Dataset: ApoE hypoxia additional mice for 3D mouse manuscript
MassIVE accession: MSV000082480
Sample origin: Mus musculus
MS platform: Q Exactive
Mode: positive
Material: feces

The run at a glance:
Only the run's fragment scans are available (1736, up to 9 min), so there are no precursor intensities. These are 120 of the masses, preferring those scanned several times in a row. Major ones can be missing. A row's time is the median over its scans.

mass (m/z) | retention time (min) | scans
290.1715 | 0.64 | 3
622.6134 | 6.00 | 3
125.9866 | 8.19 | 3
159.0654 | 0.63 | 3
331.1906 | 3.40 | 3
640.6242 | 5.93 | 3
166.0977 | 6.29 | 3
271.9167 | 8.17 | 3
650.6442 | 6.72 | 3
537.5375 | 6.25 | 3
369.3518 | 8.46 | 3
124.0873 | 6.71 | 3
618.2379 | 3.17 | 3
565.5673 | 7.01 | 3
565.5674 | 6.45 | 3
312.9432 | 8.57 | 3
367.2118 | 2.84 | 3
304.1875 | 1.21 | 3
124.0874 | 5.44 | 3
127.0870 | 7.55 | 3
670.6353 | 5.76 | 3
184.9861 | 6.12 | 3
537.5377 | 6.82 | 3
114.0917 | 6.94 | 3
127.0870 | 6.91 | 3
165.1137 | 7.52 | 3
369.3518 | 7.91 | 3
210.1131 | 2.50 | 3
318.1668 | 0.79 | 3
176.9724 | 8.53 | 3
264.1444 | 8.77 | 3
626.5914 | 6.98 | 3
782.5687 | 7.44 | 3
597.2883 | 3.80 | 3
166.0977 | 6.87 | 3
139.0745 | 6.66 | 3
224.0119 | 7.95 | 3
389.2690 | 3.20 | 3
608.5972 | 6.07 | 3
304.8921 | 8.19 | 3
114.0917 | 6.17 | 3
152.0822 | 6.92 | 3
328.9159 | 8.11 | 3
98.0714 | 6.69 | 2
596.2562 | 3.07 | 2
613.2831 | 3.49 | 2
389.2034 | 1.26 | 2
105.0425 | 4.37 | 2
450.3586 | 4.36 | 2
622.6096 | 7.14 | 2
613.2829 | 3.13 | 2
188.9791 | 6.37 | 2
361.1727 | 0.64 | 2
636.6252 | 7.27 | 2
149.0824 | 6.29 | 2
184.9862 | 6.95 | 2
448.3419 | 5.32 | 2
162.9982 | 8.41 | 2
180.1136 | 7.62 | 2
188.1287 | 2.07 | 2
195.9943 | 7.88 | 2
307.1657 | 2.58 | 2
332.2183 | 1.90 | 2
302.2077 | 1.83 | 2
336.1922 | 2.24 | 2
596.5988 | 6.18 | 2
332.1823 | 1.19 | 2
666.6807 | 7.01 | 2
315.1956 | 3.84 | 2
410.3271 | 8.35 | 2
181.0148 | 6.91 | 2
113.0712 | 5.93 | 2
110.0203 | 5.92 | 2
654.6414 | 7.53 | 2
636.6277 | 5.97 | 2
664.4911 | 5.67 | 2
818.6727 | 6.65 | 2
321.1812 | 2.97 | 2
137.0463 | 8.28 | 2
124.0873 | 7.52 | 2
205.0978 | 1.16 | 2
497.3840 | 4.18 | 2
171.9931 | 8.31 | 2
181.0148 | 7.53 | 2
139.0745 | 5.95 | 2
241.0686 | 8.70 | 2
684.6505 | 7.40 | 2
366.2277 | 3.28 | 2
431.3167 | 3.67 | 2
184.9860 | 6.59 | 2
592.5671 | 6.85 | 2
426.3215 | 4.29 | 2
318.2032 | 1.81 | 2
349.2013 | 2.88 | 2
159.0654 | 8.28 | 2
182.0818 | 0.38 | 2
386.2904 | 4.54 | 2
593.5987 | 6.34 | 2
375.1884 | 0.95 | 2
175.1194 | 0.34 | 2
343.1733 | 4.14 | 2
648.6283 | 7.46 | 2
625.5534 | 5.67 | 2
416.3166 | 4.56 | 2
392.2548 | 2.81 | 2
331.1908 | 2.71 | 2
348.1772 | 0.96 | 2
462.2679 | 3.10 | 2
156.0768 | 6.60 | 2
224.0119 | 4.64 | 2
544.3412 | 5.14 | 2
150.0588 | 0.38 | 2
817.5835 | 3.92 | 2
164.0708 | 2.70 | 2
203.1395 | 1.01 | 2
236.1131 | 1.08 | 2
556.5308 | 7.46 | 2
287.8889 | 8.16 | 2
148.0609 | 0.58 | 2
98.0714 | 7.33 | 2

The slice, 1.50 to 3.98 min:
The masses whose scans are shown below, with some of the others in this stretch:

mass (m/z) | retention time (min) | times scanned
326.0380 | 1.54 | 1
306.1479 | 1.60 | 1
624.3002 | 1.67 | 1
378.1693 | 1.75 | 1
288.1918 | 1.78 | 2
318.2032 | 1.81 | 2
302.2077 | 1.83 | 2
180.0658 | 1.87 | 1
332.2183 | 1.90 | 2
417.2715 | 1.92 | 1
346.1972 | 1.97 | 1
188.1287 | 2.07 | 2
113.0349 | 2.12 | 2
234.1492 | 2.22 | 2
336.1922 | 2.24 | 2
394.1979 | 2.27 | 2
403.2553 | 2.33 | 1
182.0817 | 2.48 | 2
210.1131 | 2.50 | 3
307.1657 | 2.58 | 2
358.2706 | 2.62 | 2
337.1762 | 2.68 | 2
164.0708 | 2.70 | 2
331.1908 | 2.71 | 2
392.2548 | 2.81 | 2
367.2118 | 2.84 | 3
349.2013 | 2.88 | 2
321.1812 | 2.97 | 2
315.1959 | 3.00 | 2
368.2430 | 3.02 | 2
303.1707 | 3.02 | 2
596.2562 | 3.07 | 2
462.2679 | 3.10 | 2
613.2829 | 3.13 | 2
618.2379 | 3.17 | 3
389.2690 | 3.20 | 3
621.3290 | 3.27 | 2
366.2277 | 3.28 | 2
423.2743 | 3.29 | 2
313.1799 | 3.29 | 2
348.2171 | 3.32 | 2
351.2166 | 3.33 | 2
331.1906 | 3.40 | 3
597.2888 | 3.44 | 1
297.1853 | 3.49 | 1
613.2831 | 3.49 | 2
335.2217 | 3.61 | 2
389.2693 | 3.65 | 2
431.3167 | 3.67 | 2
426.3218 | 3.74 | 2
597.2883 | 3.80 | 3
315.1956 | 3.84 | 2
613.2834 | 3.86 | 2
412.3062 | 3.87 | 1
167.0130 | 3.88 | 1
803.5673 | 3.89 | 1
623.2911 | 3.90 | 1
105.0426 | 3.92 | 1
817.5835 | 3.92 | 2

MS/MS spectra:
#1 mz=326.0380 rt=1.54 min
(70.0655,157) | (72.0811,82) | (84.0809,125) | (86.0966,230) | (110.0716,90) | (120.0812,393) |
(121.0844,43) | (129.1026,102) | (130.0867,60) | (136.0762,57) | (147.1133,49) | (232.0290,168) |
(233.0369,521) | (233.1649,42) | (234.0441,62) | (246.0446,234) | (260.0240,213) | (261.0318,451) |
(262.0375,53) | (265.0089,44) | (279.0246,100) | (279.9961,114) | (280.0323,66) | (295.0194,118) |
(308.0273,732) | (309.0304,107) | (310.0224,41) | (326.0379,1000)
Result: Likely Urothion, CSc1c(C(O)CO)sc2nc3nc(N)[nH]c(=O)c3nc12 (C11H11N5O3S2, [M+H]+). Estimated probability 0.77. Likely class: Pteridines and derivatives.
Peak assignments: 326.0379 = C11H12N5O3S2+ precursor | 308.0273 = C11H10N5O2S2+ loss of H2O | 295.0194 = C10H9N5O2S2+• | 280.0323 = C10H10N5OS2+ loss of CH2O2 | 279.9961 = C9H6N5O2S2+ loss of C2H6O | 279.0246 = C10H9N5OS2+• | 261.0318 = C10H7N5O2S+• | 260.0240 = C10H6N5O2S+ | 246.0446 = C10H8N5OS+ loss of CH4O2S | 234.0441 = C9H8N5OS+ loss of C2H4O2S | 233.0369 = C9H7N5OS+• | 232.0290 = C9H6N5OS+ loss of C2H6O2S | 136.0762 = C8H10NO+ | 120.0812 = C8H10N+ | 110.0716 = C5H8N3+ | 70.0655 = C4H8N+
Chance of each structure for C11H11N5O3S2 [M+H]+: Urothion, CSc1c(C(O)CO)sc2nc3nc(N)[nH]c(=O)c3nc12 (0.77) | other (0.23)

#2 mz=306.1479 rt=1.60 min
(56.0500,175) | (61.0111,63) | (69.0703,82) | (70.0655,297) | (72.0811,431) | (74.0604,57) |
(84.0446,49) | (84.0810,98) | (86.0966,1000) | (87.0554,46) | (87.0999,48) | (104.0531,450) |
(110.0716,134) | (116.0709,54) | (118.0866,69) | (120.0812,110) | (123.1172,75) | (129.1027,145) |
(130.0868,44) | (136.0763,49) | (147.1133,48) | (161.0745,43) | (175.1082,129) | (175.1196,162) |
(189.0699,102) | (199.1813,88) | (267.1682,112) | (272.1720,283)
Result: Candidate ion formulas, none certain: C12H24N3O4S+ 0.11. By mass alone: 129.1027 C6H13N2O+, 123.1172 C9H15+, 120.0812 C8H10N+, 118.0866 C5H12NO2+, 116.0709 C5H10NO2+, 110.0716 C5H8N3+, 86.0966 C5H12N+, 84.0810 C5H10N+, 74.0604 C3H8NO+, 72.0811 C4H10N+, 70.0655 C4H8N+, 69.0703 C5H9+, 56.0500 C3H6N+. Possible markers: 86.0966 (leucine or isoleucine immonium), 70.0655 (proline immonium).

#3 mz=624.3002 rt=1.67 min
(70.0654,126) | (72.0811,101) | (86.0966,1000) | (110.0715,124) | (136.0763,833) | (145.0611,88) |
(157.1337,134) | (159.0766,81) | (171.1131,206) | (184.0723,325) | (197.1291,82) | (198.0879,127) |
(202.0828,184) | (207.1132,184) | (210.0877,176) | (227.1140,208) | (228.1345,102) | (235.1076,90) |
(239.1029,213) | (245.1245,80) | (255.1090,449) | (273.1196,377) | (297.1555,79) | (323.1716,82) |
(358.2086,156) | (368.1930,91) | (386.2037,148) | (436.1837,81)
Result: By mass alone: 159.0766 C6H11N2O3+, 145.0611 C5H9N2O3+, 136.0763 C8H10NO+, 110.0715 C5H8N3+, 86.0966 C5H12N+, 72.0811 C4H10N+, 70.0654 C4H8N+. Possible markers: 136.0763 (tyrosine immonium).

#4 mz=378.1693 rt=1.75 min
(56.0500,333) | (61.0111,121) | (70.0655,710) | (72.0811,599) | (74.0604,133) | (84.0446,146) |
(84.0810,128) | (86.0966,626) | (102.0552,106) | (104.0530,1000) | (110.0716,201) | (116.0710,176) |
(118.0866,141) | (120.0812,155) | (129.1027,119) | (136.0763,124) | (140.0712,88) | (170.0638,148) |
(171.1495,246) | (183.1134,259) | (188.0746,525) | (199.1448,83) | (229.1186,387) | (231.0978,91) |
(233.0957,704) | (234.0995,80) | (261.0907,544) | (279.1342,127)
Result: Candidate ion formulas, none certain: C15H28N3O6S+ 0.47. By mass alone: 171.1495 C9H19N2O+, 140.0712 C7H10NO2+, 136.0763 C8H10NO+, 129.1027 C6H13N2O+, 120.0812 C8H10N+, 118.0866 C5H12NO2+, 116.0710 C5H10NO2+, 110.0716 C5H8N3+, 102.0552 C4H8NO2+, 86.0966 C5H12N+, 84.0810 C5H10N+, 84.0446 C4H6NO+, 74.0604 C3H8NO+, 72.0811 C4H10N+, 70.0655 C4H8N+, 56.0500 C3H6N+. Possible markers: 120.0812 (phenylalanine immonium), 110.0716 (histidine immonium), 86.0966 (leucine or isoleucine immonium).

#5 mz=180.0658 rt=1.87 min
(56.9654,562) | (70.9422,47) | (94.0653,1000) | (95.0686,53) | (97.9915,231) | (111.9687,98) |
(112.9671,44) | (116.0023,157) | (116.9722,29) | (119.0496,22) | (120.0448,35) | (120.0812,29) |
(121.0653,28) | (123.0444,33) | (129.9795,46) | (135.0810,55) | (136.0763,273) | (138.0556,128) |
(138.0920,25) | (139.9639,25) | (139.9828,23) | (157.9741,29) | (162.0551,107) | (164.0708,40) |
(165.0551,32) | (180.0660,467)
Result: Likely 4-Acetamidobenzoic acid, CC(=O)Nc1ccc(C(=O)O)cc1 (C9H9NO3, [M+H]+). Estimated probability 0.80.
Peak assignments: 180.0660 = C9H10NO3+ precursor | 162.0551 = C9H8NO2+ loss of H2O | 138.0556 = C7H8NO2+ loss of C2H2O | 136.0763 = C8H10NO+ loss of CO2 | 94.0653 = C6H8N+ loss of C3H2O3
Chance of each structure for C9H9NO3 [M+H]+: 4-Acetamidobenzoic acid, CC(=O)Nc1ccc(C(=O)O)cc1 (0.80) | other (0.20)

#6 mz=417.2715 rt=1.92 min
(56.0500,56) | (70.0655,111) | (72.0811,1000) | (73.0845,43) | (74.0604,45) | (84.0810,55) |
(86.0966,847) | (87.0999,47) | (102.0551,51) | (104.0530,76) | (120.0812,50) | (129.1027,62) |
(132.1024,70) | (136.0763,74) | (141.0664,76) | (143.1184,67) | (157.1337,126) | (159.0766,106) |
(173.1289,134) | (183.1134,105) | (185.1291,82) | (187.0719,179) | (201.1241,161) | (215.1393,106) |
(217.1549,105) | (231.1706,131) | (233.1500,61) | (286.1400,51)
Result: C19H37N4O6+; most likely C19H36N4O6 as [M+H]+. No structure assigned. Estimated probability 0.76.
Peak assignments: 286.1400 = C12H20N3O5+ | 233.1500 = C10H21N2O4+ | 231.1706 = C11H23N2O3+ | 217.1549 = C10H21N2O3+ | 215.1393 = C10H19N2O3+ | 201.1241 = C9H17N2O3+ | 187.0719 = C7H11N2O4+ | 185.1291 = C9H17N2O2+ | 183.1134 = C9H15N2O2+ | 173.1289 = C8H17N2O2+ | 159.0766 = C6H11N2O3+ | 157.1337 = C8H17N2O+ | 143.1184 = C7H15N2O+ | 141.0664 = C6H9N2O2+ | 136.0763 = C8H10NO+ | 132.1024 = C6H14NO2+ | 129.1027 = C6H13N2O+ | 120.0812 = C8H10N+ | 102.0551 = C4H8NO2+ | 86.0966 = C5H12N+ | 84.0810 = C5H10N+ | 74.0604 = C3H8NO+ | 72.0811 = C4H10N+ | 70.0655 = C4H8N+ | 56.0500 = C3H6N+

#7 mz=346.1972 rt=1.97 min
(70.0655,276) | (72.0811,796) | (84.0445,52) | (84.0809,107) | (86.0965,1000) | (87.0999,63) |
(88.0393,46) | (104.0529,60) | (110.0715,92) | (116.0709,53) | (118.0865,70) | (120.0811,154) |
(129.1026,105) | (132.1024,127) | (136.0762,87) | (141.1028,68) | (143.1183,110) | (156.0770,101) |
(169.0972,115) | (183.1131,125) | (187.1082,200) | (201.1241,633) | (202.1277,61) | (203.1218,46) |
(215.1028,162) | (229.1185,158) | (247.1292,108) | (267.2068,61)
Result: [M+H]+ of C15H27N3O6; a weak lead is Leu-Asp-Val, CC(C)CC(N)C(=O)NC(CC(=O)O)C(=O)NC(C(=O)O)C(C)C or something close to it. Estimated probability 0.51.
Peak assignments: 247.1292 = C10H19N2O5+ loss of C5H9NO | 229.1185 = C10H17N2O4+ | 215.1028 = C9H15N2O4+ | 201.1241 = C9H17N2O3+ | 187.1082 = C8H15N2O3+ | 183.1131 = C9H15N2O2+ | 169.0972 = C8H13N2O2+ | 156.0770 = C6H10N3O2+ | 143.1183 = C7H15N2O+ | 141.1028 = C7H13N2O+ | 136.0762 = C8H10NO+ | 132.1024 = C6H14NO2+ | 129.1026 = C6H13N2O+ | 120.0811 = C8H10N+ | 118.0865 = C5H12NO2+ | 116.0709 = C5H10NO2+ | 110.0715 = C5H8N3+ | 88.0393 = C3H6NO2+ | 86.0965 = C5H12N+ | 84.0809 = C5H10N+ | 84.0445 = C4H6NO+ | 72.0811 = C4H10N+ | 70.0655 = C4H8N+

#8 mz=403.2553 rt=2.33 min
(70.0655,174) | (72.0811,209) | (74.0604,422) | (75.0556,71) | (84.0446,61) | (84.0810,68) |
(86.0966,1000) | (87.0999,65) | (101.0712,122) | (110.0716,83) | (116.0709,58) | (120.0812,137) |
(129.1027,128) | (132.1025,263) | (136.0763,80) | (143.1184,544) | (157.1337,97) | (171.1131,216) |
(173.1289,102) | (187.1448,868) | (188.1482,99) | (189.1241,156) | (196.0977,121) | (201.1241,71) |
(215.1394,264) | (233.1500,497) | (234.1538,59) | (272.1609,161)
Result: Tentative composition C18H35N4O6+. Estimated probability 0.60.
Peak assignments: 272.1609 = C12H22N3O4+ | 233.1500 = C10H21N2O4+ | 215.1394 = C10H19N2O3+ | 201.1241 = C9H17N2O3+ | 196.0977 = C10H14NO3+ | 189.1241 = C8H17N2O3+ | 187.1448 = C9H19N2O2+ | 173.1289 = C8H17N2O2+ | 171.1131 = C8H15N2O2+ | 157.1337 = C8H17N2O+ | 143.1184 = C7H15N2O+ | 136.0763 = C8H10NO+ | 132.1025 = C6H14NO2+ | 129.1027 = C6H13N2O+ | 120.0812 = C8H10N+ | 116.0709 = C5H10NO2+ | 110.0716 = C5H8N3+ | 101.0712 = C4H9N2O+ | 86.0966 = C5H12N+ | 84.0810 = C5H10N+ | 84.0446 = C4H6NO+ | 75.0556 = C2H7N2O+ | 74.0604 = C3H8NO+ | 72.0811 = C4H10N+ | 70.0655 = C4H8N+

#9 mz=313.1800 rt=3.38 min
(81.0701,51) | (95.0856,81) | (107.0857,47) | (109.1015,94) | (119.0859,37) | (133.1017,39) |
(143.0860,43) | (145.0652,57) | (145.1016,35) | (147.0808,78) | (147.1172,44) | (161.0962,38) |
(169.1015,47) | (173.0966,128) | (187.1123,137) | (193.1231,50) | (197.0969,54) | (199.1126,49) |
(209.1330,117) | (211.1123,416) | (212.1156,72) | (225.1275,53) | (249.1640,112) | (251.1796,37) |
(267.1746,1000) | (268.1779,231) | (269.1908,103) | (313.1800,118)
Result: Composition C20H25O3+; not identified further. Estimated probability 1.00.
Peak assignments: 313.1800 = C20H25O3+ precursor | 269.1908 = C19H25O+ loss of CO2 | 267.1746 = C19H23O+ loss of CH2O2 | 249.1640 = C19H21+ loss of CH2O2 + H2O | 225.1275 = C16H17O+ loss of C4H8O2 | 211.1123 = C15H15O+ | 209.1330 = C16H17+ | 199.1126 = C14H15O+ | 197.0969 = C14H13O+ | 193.1231 = C12H17O2+ | 187.1123 = C13H15O+ | 173.0966 = C12H13O+ | 169.1015 = C13H13+ | 147.1172 = C11H15+ | 147.0808 = C10H11O+ | 145.0652 = C10H9O+ | 143.0860 = C11H11+ | 109.1015 = C8H13+ | 107.0857 = C8H11+ | 95.0856 = C7H11+ | 81.0701 = C6H9+

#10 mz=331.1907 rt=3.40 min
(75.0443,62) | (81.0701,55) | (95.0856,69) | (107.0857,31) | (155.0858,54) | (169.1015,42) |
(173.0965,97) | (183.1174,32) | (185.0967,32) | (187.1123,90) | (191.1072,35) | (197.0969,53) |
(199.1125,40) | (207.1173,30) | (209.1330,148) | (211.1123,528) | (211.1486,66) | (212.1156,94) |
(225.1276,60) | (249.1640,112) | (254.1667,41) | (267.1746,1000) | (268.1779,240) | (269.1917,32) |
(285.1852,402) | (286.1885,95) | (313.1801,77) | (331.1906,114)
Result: Composition C20H27O4+; not identified further. Estimated probability 1.00.
Peak assignments: 331.1906 = C20H27O4+ precursor | 313.1801 = C20H25O3+ loss of H2O | 285.1852 = C19H25O2+ loss of CH2O2 | 267.1746 = C19H23O+ loss of CH2O2 + H2O | 249.1640 = C19H21+ | 225.1276 = C16H17O+ | 211.1486 = C16H19+ | 211.1123 = C15H15O+ | 209.1330 = C16H17+ | 199.1125 = C14H15O+ | 197.0969 = C14H13O+ | 187.1123 = C13H15O+ | 173.0965 = C12H13O+ | 169.1015 = C13H13+ | 155.0858 = C12H11+ | 95.0856 = C7H11+ | 81.0701 = C6H9+ | 75.0443 = C3H7O2+

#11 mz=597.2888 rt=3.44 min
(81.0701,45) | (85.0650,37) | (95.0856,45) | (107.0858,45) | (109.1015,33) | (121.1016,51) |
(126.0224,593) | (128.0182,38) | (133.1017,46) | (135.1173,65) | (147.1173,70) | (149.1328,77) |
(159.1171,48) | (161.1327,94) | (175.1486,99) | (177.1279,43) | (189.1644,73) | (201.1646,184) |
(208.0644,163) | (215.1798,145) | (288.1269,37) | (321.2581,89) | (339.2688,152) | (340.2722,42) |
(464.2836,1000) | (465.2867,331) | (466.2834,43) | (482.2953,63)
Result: [M+NH4]+ of C26H45NO9S2: Taurochenodeoxycholic acid 3-sulfate, CC(CCC(=O)NCCS(=O)(=O)O)C1CCC2C3C(O)CC4CC(OS(=O)(=O)O)CCC4(C)C3CCC12C, or an isomer much like it. Estimated probability 0.91.
Peak assignments: 466.2834 = C22H44NO7S+ | 339.2688 = C24H35O+ | 215.1798 = C16H23+ | 208.0644 = C7H14NO4S+ | 201.1646 = C15H21+ | 189.1644 = C14H21+ | 177.1279 = C12H17O+ | 175.1486 = C13H19+ | 161.1327 = C12H17+ | 159.1171 = C12H15+ | 149.1328 = C11H17+ | 147.1173 = C11H15+ | 135.1173 = C10H15+ | 133.1017 = C10H13+ | 126.0224 = C2H8NO3S+ | 121.1016 = C9H13+ | 107.0858 = C8H11+ | 95.0856 = C7H11+ | 81.0701 = C6H9+
Chance of each structure for C26H45NO9S2 [M+NH4]+: Taurochenodeoxycholic acid 3-sulfate, CC(CCC(=O)NCCS(=O)(=O)O)C1CCC2C3C(O)CC4CC(OS(=O)(=O)O)CCC4(C)C3CCC12C (0.38) | Taurochenodeoxycholic acid 7-sulfate, CC(CCC(=O)NCCS(=O)(=O)O)C1CCC2C3C(OS(=O)(=O)O)CC4CC(O)CCC4(C)C3CCC12C (0.12) | taurodeoxycholic acid 3-sulfate, CC(CCC(=O)NCCS(=O)(=O)O)C1CCC2C3CCC4CC(OS(=O)(=O)O)CCC4(C)C3CC(O)C12C (0.09) | other (0.41)

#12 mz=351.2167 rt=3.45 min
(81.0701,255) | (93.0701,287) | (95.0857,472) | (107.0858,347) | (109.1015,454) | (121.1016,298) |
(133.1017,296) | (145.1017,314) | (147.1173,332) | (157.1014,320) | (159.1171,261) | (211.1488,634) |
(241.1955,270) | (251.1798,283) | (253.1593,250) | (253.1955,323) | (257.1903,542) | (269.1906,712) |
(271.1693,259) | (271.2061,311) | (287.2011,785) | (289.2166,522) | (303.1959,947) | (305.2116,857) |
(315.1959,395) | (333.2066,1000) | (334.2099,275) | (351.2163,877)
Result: Composition C20H31O5+; not identified further. Estimated probability 1.00.
Peak assignments: 351.2163 = C20H31O5+ precursor | 333.2066 = C20H29O4+ loss of H2O | 315.1959 = C20H27O3+ loss of 2 H2O | 305.2116 = C19H29O3+ loss of CH2O2 | 303.1959 = C19H27O3+ loss of CH4O2 | 289.2166 = C19H29O2+ loss of CH2O3 | 287.2011 = C19H27O2+ loss of CH2O2 + H2O | 271.2061 = C19H27O+ loss of CH4O4 | 271.1693 = C18H23O2+ | 269.1906 = C19H25O+ | 257.1903 = C18H25O+ loss of C2H6O4 | 253.1955 = C19H25+ | 253.1593 = C18H21O+ | 251.1798 = C19H23+ | 241.1955 = C18H25+ | 159.1171 = C12H15+ | 157.1014 = C12H13+ | 147.1173 = C11H15+ | 145.1017 = C11H13+ | 133.1017 = C10H13+ | 121.1016 = C9H13+ | 109.1015 = C8H13+ | 107.0858 = C8H11+ | 95.0857 = C7H11+ | 93.0701 = C7H9+ | 81.0701 = C6H9+

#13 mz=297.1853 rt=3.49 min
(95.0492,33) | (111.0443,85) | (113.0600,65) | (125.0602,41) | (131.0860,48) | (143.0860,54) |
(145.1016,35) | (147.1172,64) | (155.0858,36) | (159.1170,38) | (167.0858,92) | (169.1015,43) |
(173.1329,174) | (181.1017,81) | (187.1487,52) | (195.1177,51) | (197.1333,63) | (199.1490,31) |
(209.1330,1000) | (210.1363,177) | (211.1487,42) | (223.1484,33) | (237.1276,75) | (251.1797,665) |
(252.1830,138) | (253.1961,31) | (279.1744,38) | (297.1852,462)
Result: Composition C20H25O2+; not identified further. Estimated probability 1.00.
Peak assignments: 297.1852 = C20H25O2+ precursor | 251.1797 = C19H23+ loss of CH2O2 | 237.1276 = C17H17O+ loss of C3H8O | 211.1487 = C16H19+ loss of C4H6O2 | 209.1330 = C16H17+ loss of C4H8O2 | 197.1333 = C15H17+ | 195.1177 = C15H15+ | 187.1487 = C14H19+ | 181.1017 = C14H13+ | 173.1329 = C13H17+ | 169.1015 = C13H13+ | 167.0858 = C13H11+ | 147.1172 = C11H15+ | 143.0860 = C11H11+ | 131.0860 = C10H11+ | 125.0602 = C7H9O2+ | 113.0600 = C6H9O2+ | 111.0443 = C6H7O2+

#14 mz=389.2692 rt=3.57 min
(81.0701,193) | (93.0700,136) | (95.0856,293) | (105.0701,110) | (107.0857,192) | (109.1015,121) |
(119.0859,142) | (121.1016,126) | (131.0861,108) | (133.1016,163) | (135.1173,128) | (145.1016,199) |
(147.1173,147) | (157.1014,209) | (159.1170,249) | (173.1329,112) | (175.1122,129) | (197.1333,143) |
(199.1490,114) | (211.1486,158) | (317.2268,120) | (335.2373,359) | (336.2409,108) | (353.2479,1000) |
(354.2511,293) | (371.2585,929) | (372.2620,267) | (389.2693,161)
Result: Neutral formula C24H40O6 ([M+H-2H2O]+); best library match 3alpha,6beta,7beta,12alpha-Tetrahydroxy-5beta-cholan-24-oic Acid, SMILES CC(CCC(=O)O)C1CCC2C3C(O)C(O)C4CC(O)CCC4(C)C3CC(O)C12C.
Peak assignments: 389.2693 = C24H37O4+ precursor | 371.2585 = C24H35O3+ loss of H2O | 353.2479 = C24H33O2+ loss of 2 H2O | 335.2373 = C24H31O+ loss of 3 H2O | 317.2268 = C24H29+ | 211.1486 = C16H19+ | 199.1490 = C15H19+ | 197.1333 = C15H17+ | 175.1122 = C12H15O+ | 173.1329 = C13H17+ | 159.1170 = C12H15+ | 157.1014 = C12H13+ | 147.1173 = C11H15+ | 145.1016 = C11H13+ | 135.1173 = C10H15+ | 133.1016 = C10H13+ | 131.0861 = C10H11+ | 121.1016 = C9H13+ | 119.0859 = C9H11+ | 107.0857 = C8H11+ | 105.0701 = C8H9+ | 95.0856 = C7H11+

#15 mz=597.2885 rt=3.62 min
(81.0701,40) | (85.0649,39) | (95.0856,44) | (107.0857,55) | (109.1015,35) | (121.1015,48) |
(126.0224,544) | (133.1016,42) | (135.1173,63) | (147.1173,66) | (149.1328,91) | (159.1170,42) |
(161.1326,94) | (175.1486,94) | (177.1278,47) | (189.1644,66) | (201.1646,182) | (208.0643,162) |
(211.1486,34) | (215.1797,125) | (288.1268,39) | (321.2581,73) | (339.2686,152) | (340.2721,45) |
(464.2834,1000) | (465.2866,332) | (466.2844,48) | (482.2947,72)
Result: [M+NH4]+ of C26H45NO9S2: Taurochenodeoxycholic acid 3-sulfate, CC(CCC(=O)NCCS(=O)(=O)O)C1CCC2C3C(O)CC4CC(OS(=O)(=O)O)CCC4(C)C3CCC12C, or an isomer much like it. Estimated probability 0.91. Likely class: Steroids and steroid derivatives.
Peak assignments: 466.2844 = C22H44NO7S+ | 339.2686 = C24H35O+ | 215.1797 = C16H23+ | 208.0643 = C7H14NO4S+ | 201.1646 = C15H21+ | 189.1644 = C14H21+ | 177.1278 = C12H17O+ | 175.1486 = C13H19+ | 161.1326 = C12H17+ | 159.1170 = C12H15+ | 149.1328 = C11H17+ | 147.1173 = C11H15+ | 135.1173 = C10H15+ | 133.1016 = C10H13+ | 126.0224 = C2H8NO3S+ | 121.1015 = C9H13+ | 107.0857 = C8H11+ | 95.0856 = C7H11+ | 81.0701 = C6H9+
Chance of each structure for C26H45NO9S2 [M+NH4]+: Taurochenodeoxycholic acid 3-sulfate, CC(CCC(=O)NCCS(=O)(=O)O)C1CCC2C3C(O)CC4CC(OS(=O)(=O)O)CCC4(C)C3CCC12C (0.38) | Taurochenodeoxycholic acid 7-sulfate, CC(CCC(=O)NCCS(=O)(=O)O)C1CCC2C3C(OS(=O)(=O)O)CC4CC(O)CCC4(C)C3CCC12C (0.12) | taurodeoxycholic acid 3-sulfate, CC(CCC(=O)NCCS(=O)(=O)O)C1CCC2C3CCC4CC(OS(=O)(=O)O)CCC4(C)C3CC(O)C12C (0.09) | other (0.41)

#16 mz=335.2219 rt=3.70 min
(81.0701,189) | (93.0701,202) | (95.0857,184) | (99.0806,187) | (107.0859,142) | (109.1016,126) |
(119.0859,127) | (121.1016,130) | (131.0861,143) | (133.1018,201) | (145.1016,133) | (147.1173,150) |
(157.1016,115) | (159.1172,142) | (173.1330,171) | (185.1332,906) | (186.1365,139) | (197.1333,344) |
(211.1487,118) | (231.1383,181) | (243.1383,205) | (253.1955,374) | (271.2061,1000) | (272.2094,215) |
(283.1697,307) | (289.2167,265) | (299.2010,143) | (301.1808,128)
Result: Composition C20H31O4+; not identified further. Estimated probability 1.00.
Peak assignments: 301.1808 = C19H25O3+ | 299.2010 = C20H27O2+ loss of 2 H2O | 289.2167 = C19H29O2+ loss of CH2O2 | 283.1697 = C19H23O2+ | 271.2061 = C19H27O+ loss of CH2O2 + H2O | 253.1955 = C19H25+ | 231.1383 = C15H19O2+ | 185.1332 = C14H17+ | 173.1330 = C13H17+ | 159.1172 = C12H15+ | 157.1016 = C12H13+ | 147.1173 = C11H15+ | 145.1016 = C11H13+ | 133.1018 = C10H13+ | 131.0861 = C10H11+ | 121.1016 = C9H13+ | 119.0859 = C9H11+ | 109.1016 = C8H13+ | 107.0859 = C8H11+ | 99.0806 = C6H11O+ | 95.0857 = C7H11+ | 93.0701 = C7H9+ | 81.0701 = C6H9+

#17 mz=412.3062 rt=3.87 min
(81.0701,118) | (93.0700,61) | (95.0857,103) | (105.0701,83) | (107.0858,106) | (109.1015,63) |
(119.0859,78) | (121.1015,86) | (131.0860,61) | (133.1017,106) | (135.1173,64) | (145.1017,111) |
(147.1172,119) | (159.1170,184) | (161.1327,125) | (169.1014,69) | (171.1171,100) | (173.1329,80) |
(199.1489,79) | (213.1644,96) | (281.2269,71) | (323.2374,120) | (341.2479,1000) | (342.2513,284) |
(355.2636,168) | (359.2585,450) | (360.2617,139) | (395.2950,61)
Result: [M+NH4]+ of C23H38O5; best candidate, uncertain: Norcholic acid, CC(CC(=O)O)C1CCC2C3C(O)CC4CC(O)CCC4(C)C3CC(O)C12C. Estimated probability 0.52.
Peak assignments: 359.2585 = C23H35O3+ loss of 2 H2O + NH3 | 341.2479 = C23H33O2+ | 323.2374 = C23H31O+ | 281.2269 = C21H29+ | 213.1644 = C16H21+ | 199.1489 = C15H19+ | 173.1329 = C13H17+ | 171.1171 = C13H15+ | 169.1014 = C13H13+ | 161.1327 = C12H17+ | 159.1170 = C12H15+ | 147.1172 = C11H15+ | 145.1017 = C11H13+ | 135.1173 = C10H15+ | 133.1017 = C10H13+ | 131.0860 = C10H11+ | 121.1015 = C9H13+ | 119.0859 = C9H11+ | 109.1015 = C8H13+ | 107.0858 = C8H11+ | 105.0701 = C8H9+ | 95.0857 = C7H11+ | 93.0700 = C7H9+ | 81.0701 = C6H9+
Chance of each structure for C23H38O5 [M+NH4]+: Norcholic acid, CC(CC(=O)O)C1CCC2C3C(O)CC4CC(O)CCC4(C)C3CC(O)C12C (0.52) | CC(CCC(=O)O)C1CCC2C1C(O)CC1C2C(O)CC2CC(O)CCC21C (0.08) | CC(CCC(=O)O)C1CCC2C3C(O)CC4CC(O)CCC4C3CC(O)C12C (0.05) | Noravicholic acid, CC(CC(=O)O)C1C(O)CC2C3C(O)CC4CC(O)CCC4(C)C3CCC21C (0.04) | CC(CCC(=O)O)C1C(O)CC2C1CCC1C2C(O)CC2CC(O)CCC21C (0.04) | other (0.27)

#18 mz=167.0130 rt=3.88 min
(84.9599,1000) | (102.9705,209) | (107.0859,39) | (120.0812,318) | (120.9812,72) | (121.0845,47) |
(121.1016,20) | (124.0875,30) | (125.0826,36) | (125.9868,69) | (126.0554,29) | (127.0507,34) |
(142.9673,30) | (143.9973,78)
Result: Probably not a sample metabolite as such: calcium adduct ion, CaC5H7N2O2+. Estimated probability 0.86.

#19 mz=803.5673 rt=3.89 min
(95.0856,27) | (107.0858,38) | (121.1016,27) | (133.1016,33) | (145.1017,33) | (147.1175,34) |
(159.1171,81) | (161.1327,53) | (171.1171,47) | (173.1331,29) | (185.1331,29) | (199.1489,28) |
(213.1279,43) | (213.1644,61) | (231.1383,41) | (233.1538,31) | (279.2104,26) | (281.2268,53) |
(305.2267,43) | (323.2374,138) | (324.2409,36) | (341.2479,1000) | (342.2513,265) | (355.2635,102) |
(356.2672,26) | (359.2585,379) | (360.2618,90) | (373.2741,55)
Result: By mass alone: 161.1327 C12H17+, 159.1171 C12H15+.

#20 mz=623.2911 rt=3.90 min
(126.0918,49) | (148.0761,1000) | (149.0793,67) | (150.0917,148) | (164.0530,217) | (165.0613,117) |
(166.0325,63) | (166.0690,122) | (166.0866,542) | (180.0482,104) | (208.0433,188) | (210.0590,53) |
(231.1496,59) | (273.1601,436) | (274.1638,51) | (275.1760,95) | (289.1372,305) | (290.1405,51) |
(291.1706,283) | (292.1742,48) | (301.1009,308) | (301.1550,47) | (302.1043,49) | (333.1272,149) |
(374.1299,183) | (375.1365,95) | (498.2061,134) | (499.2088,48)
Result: Tentative composition C33H43N4O6S+. Estimated probability 0.66.
Peak assignments: 498.2061 = C26H32N3O5S+ | 374.1299 = C19H22N2O4S+• | 291.1706 = C16H23N2O3+ | 289.1372 = C16H21N2OS+ | 275.1760 = C16H23N2O2+ | 273.1601 = C16H21N2O2+ | 231.1496 = C14H19N2O+ | 210.0590 = C10H12NO2S+ | 208.0433 = C10H10NO2S+ | 180.0482 = C9H10NOS+ | 166.0866 = C9H12NO2+ | 166.0690 = C9H12NS+ | 166.0325 = C8H8NOS+ | 164.0530 = C9H10NS+ | 150.0917 = C9H12NO+ | 148.0761 = C9H10NO+ | 126.0918 = C7H12NO+

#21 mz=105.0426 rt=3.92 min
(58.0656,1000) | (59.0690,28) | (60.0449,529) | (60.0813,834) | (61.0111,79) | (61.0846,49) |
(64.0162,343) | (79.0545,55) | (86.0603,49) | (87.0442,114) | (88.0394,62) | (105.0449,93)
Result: Composition C4H6N2Na+; not identified further. This ion alone may not settle the call.

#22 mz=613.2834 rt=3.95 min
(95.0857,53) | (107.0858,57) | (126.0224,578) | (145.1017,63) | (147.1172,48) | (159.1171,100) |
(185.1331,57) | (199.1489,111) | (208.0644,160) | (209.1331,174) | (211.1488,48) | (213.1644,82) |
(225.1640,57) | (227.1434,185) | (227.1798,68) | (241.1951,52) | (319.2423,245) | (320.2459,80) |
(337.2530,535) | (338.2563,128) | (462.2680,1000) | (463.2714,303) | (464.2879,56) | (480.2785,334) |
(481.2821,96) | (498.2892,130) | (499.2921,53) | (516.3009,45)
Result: Composition C26H49N2O10S2+; not identified further. Estimated probability 0.97.
Peak assignments: 516.3009 = C26H46NO7S+ loss of H3NO3S | 241.1951 = C18H25+ | 227.1798 = C17H23+ | 227.1434 = C16H19O+ | 225.1640 = C17H21+ | 213.1644 = C16H21+ | 211.1488 = C16H19+ | 208.0644 = C7H14NO4S+ | 199.1489 = C15H19+ | 185.1331 = C14H17+ | 159.1171 = C12H15+ | 147.1172 = C11H15+ | 145.1017 = C11H13+ | 126.0224 = C2H8NO3S+ | 107.0858 = C8H11+ | 95.0857 = C7H11+

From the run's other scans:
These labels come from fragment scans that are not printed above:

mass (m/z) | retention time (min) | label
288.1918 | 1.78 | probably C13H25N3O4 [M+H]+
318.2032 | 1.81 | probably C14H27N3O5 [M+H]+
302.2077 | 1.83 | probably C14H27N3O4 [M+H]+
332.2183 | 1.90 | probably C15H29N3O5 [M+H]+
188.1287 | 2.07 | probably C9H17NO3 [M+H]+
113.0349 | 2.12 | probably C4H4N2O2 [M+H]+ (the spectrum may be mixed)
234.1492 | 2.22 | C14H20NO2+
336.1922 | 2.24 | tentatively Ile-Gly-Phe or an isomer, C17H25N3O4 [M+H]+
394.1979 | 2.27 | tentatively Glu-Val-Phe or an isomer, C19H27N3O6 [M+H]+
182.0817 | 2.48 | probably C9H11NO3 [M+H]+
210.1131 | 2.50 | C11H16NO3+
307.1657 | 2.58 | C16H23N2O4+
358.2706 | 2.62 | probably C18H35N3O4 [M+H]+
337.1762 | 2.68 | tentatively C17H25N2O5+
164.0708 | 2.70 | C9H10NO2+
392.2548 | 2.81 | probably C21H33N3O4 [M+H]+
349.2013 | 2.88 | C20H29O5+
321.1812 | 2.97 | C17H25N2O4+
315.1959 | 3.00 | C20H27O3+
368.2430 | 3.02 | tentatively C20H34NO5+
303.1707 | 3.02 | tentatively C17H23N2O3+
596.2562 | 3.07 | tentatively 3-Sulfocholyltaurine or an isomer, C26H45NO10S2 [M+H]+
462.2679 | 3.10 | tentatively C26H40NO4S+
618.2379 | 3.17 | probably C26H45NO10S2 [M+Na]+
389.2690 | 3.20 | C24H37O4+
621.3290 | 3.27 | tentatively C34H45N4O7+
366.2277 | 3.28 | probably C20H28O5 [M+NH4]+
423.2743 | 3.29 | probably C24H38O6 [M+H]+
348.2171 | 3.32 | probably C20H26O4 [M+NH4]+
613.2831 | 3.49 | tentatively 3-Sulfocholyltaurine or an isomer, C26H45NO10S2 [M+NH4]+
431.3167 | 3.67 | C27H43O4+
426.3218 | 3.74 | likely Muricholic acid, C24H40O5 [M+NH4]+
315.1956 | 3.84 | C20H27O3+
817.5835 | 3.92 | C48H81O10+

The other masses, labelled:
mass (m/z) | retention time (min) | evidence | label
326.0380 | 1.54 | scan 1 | likely Urothion, C11H11N5O3S2 [M+H]+
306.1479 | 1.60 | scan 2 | unlabelled
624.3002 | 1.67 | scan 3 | unlabelled
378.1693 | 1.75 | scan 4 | unlabelled
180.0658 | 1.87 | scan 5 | likely 4-Acetamidobenzoic acid, C9H9NO3 [M+H]+
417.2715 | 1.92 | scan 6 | probably C19H36N4O6 [M+H]+
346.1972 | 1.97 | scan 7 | tentatively Leu-Asp-Val or an isomer, C15H27N3O6 [M+H]+
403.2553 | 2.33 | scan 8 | tentatively C18H35N4O6+
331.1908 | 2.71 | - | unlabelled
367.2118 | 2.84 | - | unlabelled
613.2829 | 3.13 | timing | probably [M+NH4]+ of the molecule that gives 596.2562 (tentatively 3-Sulfocholyltaurine or an isomer)
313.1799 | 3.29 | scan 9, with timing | probably [M+H-2H2O]+ of the molecule that gives 366.2277 (C20H28O5)
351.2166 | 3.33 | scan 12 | C20H31O5+
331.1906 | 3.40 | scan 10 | C20H27O4+
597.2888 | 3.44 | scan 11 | Taurochenodeoxycholic acid 3-sulfate or an isomer, C26H45NO9S2 [M+NH4]+
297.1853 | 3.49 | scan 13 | C20H25O2+
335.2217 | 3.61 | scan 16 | C20H31O4+
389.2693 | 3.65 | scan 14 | putatively 3alpha,6beta,7beta,12alpha-Tetrahydroxy-5beta-cholan-24-oic Acid, C24H40O6 [M+H-2H2O]+
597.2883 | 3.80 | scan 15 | Taurochenodeoxycholic acid 3-sulfate or an isomer, C26H45NO9S2 [M+NH4]+
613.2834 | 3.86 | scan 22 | C26H49N2O10S2+
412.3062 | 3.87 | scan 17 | tentatively Norcholic acid, C23H38O5 [M+NH4]+
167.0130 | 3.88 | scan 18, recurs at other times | probably a calcium adduct ion (perhaps background, or a peak's tail)
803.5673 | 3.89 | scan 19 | unlabelled
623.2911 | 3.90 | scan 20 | tentatively C33H43N4O6S+
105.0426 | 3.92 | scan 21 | probably C4H6N2Na+

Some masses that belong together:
- At 3.07 min, 2 masses probably come from one molecule, tentatively 3-Sulfocholyltaurine or an isomer (C26H45NO10S2): 596.2562 [M+H]+ and 613.2829 [M+NH4]+.
- At 3.28 min, 2 masses probably come from one molecule, C20H28O5: 366.2277 [M+NH4]+ and 313.1799 [M+H-2H2O]+.